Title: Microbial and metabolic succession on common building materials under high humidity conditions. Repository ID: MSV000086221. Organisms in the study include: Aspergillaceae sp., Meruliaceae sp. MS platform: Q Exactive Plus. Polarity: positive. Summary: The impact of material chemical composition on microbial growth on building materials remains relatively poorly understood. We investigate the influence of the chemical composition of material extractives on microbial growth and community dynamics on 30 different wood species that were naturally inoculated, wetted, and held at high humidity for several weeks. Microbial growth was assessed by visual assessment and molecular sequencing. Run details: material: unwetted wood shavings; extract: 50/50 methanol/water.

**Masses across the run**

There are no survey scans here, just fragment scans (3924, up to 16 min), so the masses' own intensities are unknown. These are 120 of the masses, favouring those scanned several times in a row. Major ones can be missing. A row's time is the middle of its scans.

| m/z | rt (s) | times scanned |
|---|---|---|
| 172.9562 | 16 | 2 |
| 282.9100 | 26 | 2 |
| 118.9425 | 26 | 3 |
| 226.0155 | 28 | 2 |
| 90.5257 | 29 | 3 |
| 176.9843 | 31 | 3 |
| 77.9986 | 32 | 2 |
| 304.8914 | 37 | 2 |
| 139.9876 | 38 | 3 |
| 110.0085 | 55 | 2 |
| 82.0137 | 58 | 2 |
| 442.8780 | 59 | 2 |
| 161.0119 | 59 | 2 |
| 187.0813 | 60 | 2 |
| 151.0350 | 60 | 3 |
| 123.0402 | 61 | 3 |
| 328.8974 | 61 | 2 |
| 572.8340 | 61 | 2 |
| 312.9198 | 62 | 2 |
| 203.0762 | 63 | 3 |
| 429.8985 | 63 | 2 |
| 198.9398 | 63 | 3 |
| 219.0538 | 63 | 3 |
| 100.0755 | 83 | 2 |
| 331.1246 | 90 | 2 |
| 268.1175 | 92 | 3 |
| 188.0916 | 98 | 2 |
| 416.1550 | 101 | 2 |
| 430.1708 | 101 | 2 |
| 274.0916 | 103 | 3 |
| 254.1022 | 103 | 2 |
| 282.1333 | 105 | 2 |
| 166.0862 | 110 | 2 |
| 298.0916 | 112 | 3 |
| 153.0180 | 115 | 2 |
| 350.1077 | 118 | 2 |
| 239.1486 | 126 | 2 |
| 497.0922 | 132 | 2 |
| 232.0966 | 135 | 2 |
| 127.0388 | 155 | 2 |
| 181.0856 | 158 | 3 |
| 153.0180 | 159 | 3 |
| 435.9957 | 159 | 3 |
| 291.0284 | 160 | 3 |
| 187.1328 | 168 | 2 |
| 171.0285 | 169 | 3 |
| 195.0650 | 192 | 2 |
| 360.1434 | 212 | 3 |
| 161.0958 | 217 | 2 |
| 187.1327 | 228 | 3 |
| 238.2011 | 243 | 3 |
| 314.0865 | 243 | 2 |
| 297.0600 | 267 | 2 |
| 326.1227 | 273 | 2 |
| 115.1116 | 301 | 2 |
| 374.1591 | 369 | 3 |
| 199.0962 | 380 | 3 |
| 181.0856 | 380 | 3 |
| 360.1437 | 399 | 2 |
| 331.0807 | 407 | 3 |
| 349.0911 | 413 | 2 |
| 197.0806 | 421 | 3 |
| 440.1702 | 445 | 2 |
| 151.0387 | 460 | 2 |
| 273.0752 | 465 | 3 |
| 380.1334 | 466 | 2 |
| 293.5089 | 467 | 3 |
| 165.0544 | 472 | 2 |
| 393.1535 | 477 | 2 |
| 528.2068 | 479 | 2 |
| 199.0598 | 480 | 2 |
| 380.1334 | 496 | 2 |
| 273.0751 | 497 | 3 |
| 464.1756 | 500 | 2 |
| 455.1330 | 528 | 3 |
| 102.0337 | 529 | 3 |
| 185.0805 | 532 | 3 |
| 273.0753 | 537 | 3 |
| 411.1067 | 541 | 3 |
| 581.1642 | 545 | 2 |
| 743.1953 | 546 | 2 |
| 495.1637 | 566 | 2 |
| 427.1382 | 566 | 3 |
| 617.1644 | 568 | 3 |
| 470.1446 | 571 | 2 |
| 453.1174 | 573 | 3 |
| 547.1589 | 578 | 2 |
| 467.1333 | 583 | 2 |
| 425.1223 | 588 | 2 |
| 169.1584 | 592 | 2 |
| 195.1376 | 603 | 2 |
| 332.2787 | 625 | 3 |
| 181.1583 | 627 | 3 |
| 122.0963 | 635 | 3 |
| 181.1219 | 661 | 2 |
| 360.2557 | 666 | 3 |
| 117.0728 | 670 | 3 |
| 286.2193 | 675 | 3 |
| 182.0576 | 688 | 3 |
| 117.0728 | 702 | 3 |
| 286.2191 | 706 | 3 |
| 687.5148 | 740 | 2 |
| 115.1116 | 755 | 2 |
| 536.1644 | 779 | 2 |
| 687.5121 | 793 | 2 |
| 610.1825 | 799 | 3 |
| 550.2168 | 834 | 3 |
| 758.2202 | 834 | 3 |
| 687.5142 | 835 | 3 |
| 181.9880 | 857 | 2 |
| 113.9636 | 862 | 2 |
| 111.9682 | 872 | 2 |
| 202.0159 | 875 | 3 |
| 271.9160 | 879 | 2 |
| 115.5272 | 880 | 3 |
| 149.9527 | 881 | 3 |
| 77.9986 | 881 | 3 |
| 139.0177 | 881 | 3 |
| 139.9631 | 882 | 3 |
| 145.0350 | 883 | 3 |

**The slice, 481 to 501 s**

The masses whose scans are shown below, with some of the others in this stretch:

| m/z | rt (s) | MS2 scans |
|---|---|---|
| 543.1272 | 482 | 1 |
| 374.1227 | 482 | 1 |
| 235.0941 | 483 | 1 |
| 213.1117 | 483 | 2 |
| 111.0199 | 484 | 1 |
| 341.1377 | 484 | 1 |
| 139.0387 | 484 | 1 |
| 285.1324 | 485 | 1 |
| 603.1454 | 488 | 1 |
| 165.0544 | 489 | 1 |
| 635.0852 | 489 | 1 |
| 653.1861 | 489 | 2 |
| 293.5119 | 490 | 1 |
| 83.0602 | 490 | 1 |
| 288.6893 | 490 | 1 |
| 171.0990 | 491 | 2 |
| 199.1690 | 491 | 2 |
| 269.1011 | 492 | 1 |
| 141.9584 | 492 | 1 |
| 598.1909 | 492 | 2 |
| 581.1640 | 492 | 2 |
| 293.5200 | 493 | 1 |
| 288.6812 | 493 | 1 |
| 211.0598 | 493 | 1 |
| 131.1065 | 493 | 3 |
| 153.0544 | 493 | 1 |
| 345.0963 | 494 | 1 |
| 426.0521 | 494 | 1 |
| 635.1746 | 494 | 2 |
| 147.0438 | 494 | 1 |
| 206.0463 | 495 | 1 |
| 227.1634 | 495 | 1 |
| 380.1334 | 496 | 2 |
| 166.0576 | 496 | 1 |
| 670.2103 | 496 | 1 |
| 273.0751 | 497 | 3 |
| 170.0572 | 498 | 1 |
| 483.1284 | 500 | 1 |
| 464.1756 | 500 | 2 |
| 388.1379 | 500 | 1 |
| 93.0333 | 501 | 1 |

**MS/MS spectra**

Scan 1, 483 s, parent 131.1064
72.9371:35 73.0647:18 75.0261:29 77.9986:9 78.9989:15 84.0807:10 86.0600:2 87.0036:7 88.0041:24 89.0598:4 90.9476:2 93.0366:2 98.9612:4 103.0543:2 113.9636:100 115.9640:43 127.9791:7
C7H15O2+; most likely C7H14O2 as [M+H]+. No structure assigned. Much of the strong signal is not assigned to this ion.

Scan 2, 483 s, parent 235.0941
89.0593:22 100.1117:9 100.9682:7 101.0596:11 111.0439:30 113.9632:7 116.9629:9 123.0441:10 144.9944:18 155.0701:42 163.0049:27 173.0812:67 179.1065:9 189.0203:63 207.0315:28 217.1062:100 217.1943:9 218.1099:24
Ion formula probably C11H16NaO4+. Another ion of the same compound would help confirm this. Much of the strong signal is not assigned to this ion.

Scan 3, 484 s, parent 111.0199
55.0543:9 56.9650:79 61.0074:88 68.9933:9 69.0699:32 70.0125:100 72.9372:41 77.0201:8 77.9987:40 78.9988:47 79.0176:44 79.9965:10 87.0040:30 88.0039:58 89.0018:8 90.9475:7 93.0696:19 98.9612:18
Formula: undetermined. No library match.

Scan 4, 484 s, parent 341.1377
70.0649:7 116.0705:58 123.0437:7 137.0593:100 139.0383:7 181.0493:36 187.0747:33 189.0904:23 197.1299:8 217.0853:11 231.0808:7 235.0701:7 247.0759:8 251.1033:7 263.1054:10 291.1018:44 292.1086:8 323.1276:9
[M+H-H2O]+ of C20H22O6; a weak lead is pinoresinol, COc1cc(C2OCC3C(c4ccc(O)c(OC)c4)OCC23)ccc1O or something close to it.
Annotated peaks:
123.0437 C7H7O2+
137.0593 C8H9O2+
139.0383 C7H7O3+
181.0493 C9H9O4+
187.0747 C12H11O2+
189.0904 C12H13O2+
217.0853 C13H13O3+
231.0808 C17H11O+
247.0759 C17H11O2+
263.1054 C18H15O2+ (C2H6O3 lost)
291.1018 C19H15O3+
323.1276 C20H19O4+ (H2O lost)
Possible structures for C20H22O6 [M+H-H2O]+ (probability):
0.24 pinoresinol, COc1cc(C2OCC3C(c4ccc(O)c(OC)c4)OCC23)ccc1O
0.06 COc1cc(C2c3cc(O)c(OC)cc3CC3C(O)OCC23)ccc1O
0.70 not listed

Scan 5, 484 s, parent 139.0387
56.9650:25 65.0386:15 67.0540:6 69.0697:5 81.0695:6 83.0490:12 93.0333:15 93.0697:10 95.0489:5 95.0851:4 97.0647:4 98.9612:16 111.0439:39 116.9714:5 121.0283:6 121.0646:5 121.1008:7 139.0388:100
Composition C7H7O3+; not identified further. Possibly formed in the source.
Annotated peaks:
65.0386 C5H5+ (C2H2O3 lost)
67.0540 C5H7+ (C2O3 lost)
83.0490 C5H7O+ (C2O2 lost)
93.0333 C6H5O+ (CH2O2 lost)
95.0489 C6H7O+ (CO2 lost)
111.0439 C6H7O2+ (CO lost)
121.0283 C7H5O2+ (H2O lost)
139.0388 C7H7O3+ precursor

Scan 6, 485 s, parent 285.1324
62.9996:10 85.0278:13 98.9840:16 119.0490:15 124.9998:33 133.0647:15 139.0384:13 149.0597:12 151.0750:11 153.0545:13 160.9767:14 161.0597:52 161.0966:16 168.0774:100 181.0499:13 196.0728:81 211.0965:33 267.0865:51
By mass alone: 153.0545 C8H9O3+, 85.0278 C4H5O2+. Formula: undetermined. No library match.

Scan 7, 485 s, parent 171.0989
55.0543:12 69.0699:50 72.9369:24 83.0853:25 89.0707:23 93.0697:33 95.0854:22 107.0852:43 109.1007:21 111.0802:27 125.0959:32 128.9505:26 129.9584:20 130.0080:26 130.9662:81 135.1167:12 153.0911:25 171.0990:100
Composition C7H16NaO3+; not identified further. Another ion of the same compound would help confirm this.

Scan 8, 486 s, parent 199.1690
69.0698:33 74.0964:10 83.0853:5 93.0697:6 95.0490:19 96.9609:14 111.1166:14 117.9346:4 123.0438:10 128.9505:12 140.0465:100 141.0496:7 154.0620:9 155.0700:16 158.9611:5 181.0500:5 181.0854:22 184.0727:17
C12H23O2+; most likely C12H22O2 as [M+H]+. No structure assigned. Much of the strong signal is not assigned to this ion.

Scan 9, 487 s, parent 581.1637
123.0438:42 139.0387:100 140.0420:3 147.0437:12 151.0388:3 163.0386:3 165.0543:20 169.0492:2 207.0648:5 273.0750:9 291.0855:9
Composition C30H29O12+; not identified further.
Annotated peaks:
123.0438 C7H7O2+
139.0387 C7H7O3+
147.0437 C9H7O2+
165.0543 C9H9O3+
207.0648 C11H11O4+
273.0750 C15H13O5+
291.0855 C15H15O6+

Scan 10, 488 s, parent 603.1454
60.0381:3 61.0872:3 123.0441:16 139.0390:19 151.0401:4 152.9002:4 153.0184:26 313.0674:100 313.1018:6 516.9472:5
Ion formula probably C30H28NaO12+.
Annotated peaks:
123.0441 C7H7O2+
139.0390 C7H7O3+
153.0184 C7H5O4+
313.0674 C15H14NaO6+
313.1018 C25H13+

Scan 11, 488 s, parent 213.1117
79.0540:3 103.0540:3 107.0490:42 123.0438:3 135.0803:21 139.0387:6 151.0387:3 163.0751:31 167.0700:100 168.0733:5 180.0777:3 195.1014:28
Composition C11H17O4+; not identified further.
Annotated peaks:
107.0490 C7H7O+
135.0803 C9H11O+ (C2H6O3 lost)
139.0387 C7H7O3+ (C4H10O lost)
163.0751 C10H11O2+
167.0700 C9H11O3+ (C2H6O lost)
195.1014 C11H15O3+ (H2O lost)

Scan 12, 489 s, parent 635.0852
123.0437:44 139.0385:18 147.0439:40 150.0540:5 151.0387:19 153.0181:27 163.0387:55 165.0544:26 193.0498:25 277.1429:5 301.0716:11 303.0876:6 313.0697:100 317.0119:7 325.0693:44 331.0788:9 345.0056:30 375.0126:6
By mass alone: 139.0385 C7H7O3+, 123.0437 C7H7O2+. Formula: undetermined. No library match.

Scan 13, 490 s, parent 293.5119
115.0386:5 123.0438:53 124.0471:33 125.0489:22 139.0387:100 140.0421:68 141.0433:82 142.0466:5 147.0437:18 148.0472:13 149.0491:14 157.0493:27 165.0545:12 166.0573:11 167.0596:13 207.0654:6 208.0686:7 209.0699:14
Formula: undetermined. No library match.

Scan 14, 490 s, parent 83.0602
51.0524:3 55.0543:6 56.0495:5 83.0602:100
Composition C4H7N2+; not identified further. This scan alone may not settle the call.

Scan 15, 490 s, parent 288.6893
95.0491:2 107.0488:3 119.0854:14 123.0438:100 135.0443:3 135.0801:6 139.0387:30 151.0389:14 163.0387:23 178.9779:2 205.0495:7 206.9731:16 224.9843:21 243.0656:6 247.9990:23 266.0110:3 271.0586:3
Formula: undetermined. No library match.

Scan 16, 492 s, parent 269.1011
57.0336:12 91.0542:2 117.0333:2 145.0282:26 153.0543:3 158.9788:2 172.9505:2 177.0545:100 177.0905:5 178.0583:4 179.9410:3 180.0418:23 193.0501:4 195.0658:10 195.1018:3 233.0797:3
C13H17O6+; most likely C13H16O6 as [M+H]+. No structure assigned. Class: Cinnamic acids and derivatives.
Annotated peaks:
57.0336 C3H5O+
145.0282 C9H5O2+
177.0545 C10H9O3+ (C3H8O3 lost)
177.0905 C11H13O2+ (C2H4O4 lost)
180.0418 C9H8O4+•
195.0658 C10H11O4+ (C3H6O2 lost)
Possible structures for C13H16O6 [M+H]+ (probability):
0.14 COc1cc(C=CC(=O)O)ccc1OCC(O)CO
0.86 not listed

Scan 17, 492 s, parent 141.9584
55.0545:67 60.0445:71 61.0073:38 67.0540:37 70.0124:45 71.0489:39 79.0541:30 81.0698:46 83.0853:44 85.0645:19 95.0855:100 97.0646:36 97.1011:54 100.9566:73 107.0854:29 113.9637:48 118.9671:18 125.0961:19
Probably not a sample metabolite as such: iron adduct ion, FeC3H4NO2+. This scan alone may not settle the call.

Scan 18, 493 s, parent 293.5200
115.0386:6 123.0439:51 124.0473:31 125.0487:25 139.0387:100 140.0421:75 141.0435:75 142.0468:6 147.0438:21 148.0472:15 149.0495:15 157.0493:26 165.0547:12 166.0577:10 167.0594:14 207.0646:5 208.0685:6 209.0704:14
Formula: undetermined. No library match.

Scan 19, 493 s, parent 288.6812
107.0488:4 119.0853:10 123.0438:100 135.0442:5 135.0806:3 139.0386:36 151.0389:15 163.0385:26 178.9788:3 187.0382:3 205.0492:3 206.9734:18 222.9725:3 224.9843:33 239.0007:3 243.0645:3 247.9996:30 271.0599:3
Formula: undetermined. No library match.

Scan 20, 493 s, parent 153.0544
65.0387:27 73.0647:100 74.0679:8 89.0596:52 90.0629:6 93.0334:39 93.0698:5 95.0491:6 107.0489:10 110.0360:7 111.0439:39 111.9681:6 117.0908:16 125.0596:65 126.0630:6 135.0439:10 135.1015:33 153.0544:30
Composition C8H9O3+; not identified further.

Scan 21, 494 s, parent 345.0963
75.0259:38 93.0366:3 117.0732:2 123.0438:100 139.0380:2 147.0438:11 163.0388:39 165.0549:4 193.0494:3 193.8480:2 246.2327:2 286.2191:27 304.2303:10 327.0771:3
C18H17O7+; most likely C18H16O7 as [M+H]+. No structure assigned.
Annotated peaks:
123.0438 C7H7O2+
147.0438 C9H7O2+
163.0388 C9H7O3+
165.0549 C9H9O3+

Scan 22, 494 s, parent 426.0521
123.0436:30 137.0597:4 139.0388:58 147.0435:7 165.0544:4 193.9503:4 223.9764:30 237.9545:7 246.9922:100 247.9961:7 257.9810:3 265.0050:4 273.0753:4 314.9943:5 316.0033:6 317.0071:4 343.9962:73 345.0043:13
By mass alone: 139.0388 C7H7O3+, 123.0436 C7H7O2+. Formula: undetermined. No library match.

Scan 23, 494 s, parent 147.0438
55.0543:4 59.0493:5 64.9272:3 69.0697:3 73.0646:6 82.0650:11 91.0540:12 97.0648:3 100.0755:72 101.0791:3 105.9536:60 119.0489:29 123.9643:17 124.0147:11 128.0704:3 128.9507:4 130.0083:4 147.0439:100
Composition C9H7O2+; not identified further. Possibly formed in the source.

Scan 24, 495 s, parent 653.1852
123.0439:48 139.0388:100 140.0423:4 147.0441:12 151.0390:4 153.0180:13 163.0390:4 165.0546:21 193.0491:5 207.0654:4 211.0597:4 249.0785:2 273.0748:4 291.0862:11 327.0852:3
Ion formula probably C33H33O14+. Another ion of the same compound would help confirm this.
Annotated peaks:
123.0439 C7H7O2+
139.0388 C7H7O3+
147.0441 C9H7O2+
151.0390 C8H7O3+
153.0180 C7H5O4+
165.0546 C9H9O3+
193.0491 C10H9O4+
273.0748 C15H13O5+
291.0862 C15H15O6+

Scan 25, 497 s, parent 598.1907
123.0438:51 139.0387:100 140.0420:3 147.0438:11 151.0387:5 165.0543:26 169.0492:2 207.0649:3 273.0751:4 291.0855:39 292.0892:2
C30H32NO12+; most likely C30H28O12 as [M+NH4]+. No structure assigned. Class: Flavonoids.
Annotated peaks:
123.0438 C7H7O2+
139.0387 C7H7O3+
147.0438 C9H7O2+
151.0387 C8H7O3+
165.0543 C9H9O3+
273.0751 C15H13O5+
291.0855 C15H15O6+
Possible structures for C30H28O12 [M+NH4]+ (probability):
0.22 Gambiriin A1, Oc1cc(O)c(CC(O)C(c2ccc(O)c(O)c2)c2c(O)cc(O)c3c2OC(c2ccc(O)c(O)c2)C(O)C3)c(O)c1
0.09 Gambiriin A3, Oc1cc(O)c(CC(O)C(c2ccc(O)c(O)c2)c2c(O)cc3c(c2O)CC(O)C(c2ccc(O)c(O)c2)O3)c(O)c1
0.69 not listed

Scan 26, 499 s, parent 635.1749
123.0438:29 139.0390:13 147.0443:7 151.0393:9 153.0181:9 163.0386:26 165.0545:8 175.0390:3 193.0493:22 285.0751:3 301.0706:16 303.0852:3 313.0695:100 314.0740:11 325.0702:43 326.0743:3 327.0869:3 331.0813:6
Composition C33H31O13+; not identified further.
Annotated peaks:
123.0438 C7H7O2+
139.0390 C7H7O3+
147.0443 C9H7O2+
151.0393 C8H7O3+
153.0181 C7H5O4+
163.0386 C9H7O3+
165.0545 C9H9O3+
193.0493 C10H9O4+
301.0706 C16H13O6+
313.0695 C17H13O6+
325.0702 C18H13O6+
331.0813 C17H15O7+

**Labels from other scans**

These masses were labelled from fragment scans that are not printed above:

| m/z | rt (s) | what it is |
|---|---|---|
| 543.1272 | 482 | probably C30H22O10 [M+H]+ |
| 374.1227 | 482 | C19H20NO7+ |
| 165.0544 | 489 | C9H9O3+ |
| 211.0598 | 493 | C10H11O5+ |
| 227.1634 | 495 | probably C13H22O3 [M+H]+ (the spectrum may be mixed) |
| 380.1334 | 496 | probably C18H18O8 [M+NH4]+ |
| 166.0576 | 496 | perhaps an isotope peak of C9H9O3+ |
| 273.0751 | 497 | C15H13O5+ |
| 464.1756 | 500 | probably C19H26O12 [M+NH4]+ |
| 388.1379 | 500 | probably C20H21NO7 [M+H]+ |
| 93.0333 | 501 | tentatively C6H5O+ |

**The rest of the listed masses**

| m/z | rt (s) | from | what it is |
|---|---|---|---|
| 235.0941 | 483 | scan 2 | tentatively C11H16NaO4+ (the spectrum may be mixed) |
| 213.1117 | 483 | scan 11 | C11H17O4+ |
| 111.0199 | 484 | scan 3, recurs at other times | not assigned (perhaps background, or a peak's tail) |
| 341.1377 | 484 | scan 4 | tentatively pinoresinol or an isomer, C20H22O6 [M+H-H2O]+ |
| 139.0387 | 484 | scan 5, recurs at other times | C7H7O3+ (perhaps background, or a peak's tail) |
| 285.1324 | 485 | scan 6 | not assigned |
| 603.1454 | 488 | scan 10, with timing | probably [M+Na]+ of the molecule that gives 598.1909 (C30H28O12) |
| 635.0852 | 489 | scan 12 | not assigned |
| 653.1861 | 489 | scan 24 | tentatively C33H33O14+ |
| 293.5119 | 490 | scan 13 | not assigned |
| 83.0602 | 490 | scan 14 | probably C4H7N2+ |
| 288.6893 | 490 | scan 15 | not assigned |
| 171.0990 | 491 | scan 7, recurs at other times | probably C7H16NaO3+ (perhaps background, or a peak's tail) |
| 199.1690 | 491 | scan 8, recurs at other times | probably C12H22O2 [M+H]+ (the spectrum may be mixed) (perhaps background, or a peak's tail) |
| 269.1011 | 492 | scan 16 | probably C13H16O6 [M+H]+ |
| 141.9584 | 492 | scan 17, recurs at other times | probably an iron adduct ion (perhaps background, or a peak's tail) |
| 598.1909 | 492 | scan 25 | probably C30H28O12 [M+NH4]+ |
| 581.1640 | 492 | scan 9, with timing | probably [M+H]+ of the molecule that gives 598.1909 (C30H28O12) |
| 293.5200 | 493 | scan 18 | not assigned |
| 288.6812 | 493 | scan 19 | not assigned |
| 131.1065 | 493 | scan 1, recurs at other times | probably C7H14O2 [M+H]+ (the spectrum may be mixed) (perhaps background, or a peak's tail) |
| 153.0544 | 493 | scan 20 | probably C8H9O3+ |
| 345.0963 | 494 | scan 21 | probably C18H16O7 [M+H]+ |
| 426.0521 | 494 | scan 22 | not assigned |
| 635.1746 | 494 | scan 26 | C33H31O13+ |
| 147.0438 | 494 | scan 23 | probably C9H7O2+ |
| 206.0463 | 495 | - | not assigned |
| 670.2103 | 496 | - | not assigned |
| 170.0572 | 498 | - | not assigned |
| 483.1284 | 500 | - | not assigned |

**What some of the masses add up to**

- At 492 s, 3 masses probably come from one molecule, C30H28O12: 598.1909 [M+NH4]+, 581.1640 [M+H]+ and 603.1454 [M+Na]+.